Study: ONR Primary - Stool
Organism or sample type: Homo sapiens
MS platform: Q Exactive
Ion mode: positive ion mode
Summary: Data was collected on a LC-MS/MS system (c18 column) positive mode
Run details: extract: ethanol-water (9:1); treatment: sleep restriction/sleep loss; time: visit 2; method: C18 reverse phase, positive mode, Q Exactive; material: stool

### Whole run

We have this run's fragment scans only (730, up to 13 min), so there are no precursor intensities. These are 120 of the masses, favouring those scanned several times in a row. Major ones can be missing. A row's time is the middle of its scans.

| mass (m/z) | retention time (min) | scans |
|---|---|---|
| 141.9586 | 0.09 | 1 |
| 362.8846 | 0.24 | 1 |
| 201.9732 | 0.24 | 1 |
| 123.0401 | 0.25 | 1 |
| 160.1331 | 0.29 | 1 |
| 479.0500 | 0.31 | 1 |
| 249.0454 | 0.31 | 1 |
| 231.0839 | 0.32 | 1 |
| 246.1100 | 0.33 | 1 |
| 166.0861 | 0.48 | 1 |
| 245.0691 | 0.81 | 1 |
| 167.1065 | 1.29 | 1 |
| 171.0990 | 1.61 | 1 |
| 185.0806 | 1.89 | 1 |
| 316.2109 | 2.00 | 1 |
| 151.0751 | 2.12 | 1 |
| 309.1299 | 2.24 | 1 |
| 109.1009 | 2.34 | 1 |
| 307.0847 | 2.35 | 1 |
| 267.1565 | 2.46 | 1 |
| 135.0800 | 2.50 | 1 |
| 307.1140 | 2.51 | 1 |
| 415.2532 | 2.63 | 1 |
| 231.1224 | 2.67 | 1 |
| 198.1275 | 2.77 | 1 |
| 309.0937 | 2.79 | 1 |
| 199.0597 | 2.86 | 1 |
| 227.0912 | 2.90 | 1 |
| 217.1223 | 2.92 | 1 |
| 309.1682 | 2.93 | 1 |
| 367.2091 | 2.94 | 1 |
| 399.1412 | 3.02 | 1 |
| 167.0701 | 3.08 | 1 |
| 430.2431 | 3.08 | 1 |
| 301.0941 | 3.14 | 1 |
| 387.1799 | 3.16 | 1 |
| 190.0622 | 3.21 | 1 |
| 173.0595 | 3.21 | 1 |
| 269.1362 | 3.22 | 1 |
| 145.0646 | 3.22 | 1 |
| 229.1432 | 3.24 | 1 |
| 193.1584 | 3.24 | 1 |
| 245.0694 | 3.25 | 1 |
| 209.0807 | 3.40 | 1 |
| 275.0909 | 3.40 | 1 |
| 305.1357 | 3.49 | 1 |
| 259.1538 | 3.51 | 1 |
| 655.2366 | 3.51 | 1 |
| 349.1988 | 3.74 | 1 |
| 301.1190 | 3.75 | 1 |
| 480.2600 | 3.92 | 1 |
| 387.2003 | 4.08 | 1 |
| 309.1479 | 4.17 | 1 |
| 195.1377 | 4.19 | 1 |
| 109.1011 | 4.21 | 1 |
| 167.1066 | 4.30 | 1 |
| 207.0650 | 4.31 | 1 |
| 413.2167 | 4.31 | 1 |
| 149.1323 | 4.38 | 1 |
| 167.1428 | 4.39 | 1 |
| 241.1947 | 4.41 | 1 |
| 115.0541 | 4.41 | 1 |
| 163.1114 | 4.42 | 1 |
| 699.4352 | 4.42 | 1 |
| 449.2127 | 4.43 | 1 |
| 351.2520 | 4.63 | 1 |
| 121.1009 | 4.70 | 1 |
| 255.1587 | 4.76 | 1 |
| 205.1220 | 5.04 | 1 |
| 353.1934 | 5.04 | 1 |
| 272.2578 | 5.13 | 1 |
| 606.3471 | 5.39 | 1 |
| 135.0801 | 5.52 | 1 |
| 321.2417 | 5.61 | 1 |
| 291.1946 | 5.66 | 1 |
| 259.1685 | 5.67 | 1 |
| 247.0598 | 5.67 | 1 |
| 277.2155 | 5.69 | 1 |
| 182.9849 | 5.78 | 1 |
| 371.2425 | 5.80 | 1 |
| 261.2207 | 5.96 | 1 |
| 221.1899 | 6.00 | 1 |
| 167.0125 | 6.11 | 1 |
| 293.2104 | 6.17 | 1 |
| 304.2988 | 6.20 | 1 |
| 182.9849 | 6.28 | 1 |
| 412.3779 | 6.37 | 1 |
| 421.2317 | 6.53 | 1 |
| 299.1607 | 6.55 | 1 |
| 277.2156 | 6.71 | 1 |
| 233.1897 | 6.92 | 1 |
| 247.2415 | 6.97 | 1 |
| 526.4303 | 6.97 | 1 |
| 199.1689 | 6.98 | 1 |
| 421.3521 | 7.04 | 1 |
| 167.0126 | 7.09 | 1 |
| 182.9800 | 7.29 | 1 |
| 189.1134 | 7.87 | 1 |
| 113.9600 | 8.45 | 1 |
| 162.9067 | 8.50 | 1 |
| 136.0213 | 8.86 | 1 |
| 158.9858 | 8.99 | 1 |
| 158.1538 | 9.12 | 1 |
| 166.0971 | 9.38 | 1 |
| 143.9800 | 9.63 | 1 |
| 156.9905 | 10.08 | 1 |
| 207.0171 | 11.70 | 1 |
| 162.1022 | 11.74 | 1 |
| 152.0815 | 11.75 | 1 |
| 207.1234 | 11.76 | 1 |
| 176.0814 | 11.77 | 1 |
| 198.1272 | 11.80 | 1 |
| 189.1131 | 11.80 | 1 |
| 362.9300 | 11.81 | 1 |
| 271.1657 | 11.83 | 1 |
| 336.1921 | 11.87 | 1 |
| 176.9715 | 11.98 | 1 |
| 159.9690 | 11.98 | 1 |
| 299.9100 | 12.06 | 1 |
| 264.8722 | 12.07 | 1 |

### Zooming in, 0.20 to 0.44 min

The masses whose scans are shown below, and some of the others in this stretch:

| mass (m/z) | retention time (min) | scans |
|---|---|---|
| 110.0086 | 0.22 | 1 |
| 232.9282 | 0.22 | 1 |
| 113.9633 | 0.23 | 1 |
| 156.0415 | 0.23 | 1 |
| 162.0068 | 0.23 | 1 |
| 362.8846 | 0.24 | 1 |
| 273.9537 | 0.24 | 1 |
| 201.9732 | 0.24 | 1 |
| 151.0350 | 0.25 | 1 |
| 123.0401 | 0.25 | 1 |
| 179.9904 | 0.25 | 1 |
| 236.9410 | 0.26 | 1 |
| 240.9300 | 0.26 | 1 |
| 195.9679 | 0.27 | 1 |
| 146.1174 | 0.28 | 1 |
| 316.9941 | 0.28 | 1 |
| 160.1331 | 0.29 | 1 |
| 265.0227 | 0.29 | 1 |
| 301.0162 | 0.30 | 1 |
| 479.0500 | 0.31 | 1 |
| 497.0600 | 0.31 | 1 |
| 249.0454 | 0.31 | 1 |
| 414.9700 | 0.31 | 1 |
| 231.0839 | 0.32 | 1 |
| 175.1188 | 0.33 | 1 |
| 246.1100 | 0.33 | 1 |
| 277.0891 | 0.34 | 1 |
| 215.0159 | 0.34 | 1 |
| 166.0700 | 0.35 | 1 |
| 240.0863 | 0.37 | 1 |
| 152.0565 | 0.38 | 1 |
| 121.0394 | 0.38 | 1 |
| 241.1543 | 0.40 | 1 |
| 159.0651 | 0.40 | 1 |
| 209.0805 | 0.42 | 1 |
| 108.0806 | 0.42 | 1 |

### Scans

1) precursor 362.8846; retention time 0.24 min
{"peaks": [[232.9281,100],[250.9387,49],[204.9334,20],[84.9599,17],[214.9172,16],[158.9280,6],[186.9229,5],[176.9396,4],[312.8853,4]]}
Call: Likely inorganic or metal-containing ion. (p = 0.80)

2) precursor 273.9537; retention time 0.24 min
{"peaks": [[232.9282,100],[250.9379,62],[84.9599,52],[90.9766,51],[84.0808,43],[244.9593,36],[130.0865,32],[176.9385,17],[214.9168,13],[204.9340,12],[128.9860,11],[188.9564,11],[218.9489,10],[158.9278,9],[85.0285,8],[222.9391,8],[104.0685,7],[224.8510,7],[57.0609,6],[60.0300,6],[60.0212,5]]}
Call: Likely inorganic or metal-containing ion. (p = 0.80)

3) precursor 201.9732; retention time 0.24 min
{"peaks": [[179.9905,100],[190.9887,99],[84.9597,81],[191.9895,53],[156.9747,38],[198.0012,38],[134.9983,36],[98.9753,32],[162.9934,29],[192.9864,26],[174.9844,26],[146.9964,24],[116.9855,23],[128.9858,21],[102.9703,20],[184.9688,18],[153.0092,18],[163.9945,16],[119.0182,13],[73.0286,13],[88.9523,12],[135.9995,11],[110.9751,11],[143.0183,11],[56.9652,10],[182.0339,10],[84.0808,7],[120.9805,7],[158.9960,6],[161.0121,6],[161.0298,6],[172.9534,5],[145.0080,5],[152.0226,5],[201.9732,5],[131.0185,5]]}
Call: Reads as calcium adduct ion (CaC9H5NCl+). (p = 0.64)

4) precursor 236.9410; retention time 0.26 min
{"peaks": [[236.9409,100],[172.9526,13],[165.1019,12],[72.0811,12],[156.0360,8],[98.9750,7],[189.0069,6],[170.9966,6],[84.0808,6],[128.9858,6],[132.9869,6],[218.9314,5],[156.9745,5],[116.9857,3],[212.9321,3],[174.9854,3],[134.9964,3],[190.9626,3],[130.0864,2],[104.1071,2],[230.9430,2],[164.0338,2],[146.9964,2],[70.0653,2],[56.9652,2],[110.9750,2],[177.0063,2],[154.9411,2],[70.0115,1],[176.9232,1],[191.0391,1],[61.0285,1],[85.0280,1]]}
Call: Neutral losses: H2O to 218.9314, HPO3 to 156.9745.

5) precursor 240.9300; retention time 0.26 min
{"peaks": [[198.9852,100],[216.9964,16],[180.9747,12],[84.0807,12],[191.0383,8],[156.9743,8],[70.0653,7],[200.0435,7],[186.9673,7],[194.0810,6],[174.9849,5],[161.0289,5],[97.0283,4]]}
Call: Unknown.

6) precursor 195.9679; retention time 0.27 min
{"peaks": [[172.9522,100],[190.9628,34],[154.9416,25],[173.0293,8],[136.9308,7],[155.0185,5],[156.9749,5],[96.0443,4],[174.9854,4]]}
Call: Likely inorganic or metal-containing ion. (p = 0.80)

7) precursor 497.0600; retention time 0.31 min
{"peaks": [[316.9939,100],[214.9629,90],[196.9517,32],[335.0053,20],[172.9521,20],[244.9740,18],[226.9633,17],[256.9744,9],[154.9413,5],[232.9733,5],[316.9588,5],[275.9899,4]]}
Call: Likely inorganic or metal-containing ion. (p = 0.80)

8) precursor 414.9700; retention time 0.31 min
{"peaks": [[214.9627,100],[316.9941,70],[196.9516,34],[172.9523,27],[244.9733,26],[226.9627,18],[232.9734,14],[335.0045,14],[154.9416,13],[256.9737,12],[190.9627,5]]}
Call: Likely inorganic or metal-containing ion. (p = 0.80)

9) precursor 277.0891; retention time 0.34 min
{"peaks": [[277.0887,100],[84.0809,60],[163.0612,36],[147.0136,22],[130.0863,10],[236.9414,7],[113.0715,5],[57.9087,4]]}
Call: Low-mass fragments fit 130.0863 C6H12NO2+, 84.0809 C5H10N+.

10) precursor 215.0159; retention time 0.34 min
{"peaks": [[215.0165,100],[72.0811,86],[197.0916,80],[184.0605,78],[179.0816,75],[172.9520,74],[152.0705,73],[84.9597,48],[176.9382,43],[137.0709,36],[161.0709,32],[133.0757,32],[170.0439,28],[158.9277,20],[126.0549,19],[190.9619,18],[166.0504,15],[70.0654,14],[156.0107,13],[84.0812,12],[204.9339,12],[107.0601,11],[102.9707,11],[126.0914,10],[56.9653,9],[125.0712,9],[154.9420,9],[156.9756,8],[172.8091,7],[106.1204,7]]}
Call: No annotation.

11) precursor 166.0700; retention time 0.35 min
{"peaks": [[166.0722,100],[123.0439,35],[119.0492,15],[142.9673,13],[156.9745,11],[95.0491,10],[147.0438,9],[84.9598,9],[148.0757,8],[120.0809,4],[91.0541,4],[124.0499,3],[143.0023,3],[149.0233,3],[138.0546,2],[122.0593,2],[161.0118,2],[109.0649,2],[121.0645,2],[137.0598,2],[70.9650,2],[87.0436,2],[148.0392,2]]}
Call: Low-mass fragments fit 120.0809 C8H10N+, 91.0541 C7H7+, 87.0436 C4H7O2+.

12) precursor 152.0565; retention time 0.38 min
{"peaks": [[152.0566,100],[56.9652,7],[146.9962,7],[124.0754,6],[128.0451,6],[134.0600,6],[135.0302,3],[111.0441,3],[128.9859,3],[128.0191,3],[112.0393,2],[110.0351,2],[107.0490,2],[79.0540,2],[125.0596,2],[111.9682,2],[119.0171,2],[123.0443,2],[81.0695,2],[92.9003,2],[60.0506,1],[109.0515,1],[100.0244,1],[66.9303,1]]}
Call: Best ion formula, uncertain: C5H6N5O+. A better scan would help confirm this.

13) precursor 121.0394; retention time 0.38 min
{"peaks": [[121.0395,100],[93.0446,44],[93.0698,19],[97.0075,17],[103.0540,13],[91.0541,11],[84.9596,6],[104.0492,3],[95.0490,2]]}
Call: Ion formula C6H5N2O+; adduct and structure open.

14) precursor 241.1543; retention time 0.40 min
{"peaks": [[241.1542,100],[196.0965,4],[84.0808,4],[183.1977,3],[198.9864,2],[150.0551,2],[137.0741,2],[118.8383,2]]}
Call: Likely formula C12H20N2O3 ([M+H]+, ion C12H21N2O3+).

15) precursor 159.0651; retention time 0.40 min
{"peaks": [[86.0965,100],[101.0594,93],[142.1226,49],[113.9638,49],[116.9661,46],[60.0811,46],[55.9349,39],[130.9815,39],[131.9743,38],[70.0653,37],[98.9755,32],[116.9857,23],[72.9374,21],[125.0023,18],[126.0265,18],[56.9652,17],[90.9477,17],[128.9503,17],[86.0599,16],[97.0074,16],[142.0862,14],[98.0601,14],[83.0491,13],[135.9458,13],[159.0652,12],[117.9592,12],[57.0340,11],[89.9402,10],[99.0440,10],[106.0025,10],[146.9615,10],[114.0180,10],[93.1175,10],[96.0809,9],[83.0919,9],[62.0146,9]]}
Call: Neutral losses: C2H4O2 to 99.0440. Low-mass fragments fit 114.0180 C4H4NO3+, 101.0594 C5H9O2+, 99.0440 C5H7O2+, 98.0601 C5H8NO+, 96.0809 C6H10N+, 86.0599 C4H8NO+, 83.0491 C5H7O+, 57.0340 C3H5O+.

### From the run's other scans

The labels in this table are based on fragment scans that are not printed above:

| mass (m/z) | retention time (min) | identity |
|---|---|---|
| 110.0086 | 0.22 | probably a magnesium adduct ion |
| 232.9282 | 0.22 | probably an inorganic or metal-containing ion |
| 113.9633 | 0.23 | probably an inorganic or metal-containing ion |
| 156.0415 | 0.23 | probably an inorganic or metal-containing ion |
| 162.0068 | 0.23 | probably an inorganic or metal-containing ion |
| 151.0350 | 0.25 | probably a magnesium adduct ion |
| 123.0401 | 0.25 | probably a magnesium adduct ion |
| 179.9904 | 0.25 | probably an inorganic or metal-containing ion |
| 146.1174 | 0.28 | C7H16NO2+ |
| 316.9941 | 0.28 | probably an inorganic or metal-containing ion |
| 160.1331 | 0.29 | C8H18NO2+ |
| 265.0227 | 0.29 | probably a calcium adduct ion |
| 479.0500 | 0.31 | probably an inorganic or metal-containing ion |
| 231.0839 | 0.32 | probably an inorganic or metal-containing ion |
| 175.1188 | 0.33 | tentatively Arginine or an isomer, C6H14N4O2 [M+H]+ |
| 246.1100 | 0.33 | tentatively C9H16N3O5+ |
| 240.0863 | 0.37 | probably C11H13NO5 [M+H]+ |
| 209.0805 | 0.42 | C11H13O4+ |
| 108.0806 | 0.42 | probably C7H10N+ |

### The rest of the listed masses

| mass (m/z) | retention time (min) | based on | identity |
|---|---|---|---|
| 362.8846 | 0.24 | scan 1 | probably an inorganic or metal-containing ion |
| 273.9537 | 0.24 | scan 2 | probably an inorganic or metal-containing ion |
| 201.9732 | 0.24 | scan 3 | probably a calcium adduct ion |
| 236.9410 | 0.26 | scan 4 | unknown |
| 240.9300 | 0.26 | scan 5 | unknown |
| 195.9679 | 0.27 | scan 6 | probably an inorganic or metal-containing ion |
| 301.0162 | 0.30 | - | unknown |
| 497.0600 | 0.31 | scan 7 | probably an inorganic or metal-containing ion |
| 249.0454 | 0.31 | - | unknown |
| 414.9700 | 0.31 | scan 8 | probably an inorganic or metal-containing ion |
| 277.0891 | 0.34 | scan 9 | unknown |
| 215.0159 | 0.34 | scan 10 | unknown |
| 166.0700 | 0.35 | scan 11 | unknown |
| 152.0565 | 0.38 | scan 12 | tentatively C5H6N5O+ |
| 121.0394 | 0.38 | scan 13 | probably C6H5N2O+ |
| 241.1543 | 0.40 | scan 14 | probably C12H20N2O3 [M+H]+ |
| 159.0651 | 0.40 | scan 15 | unknown |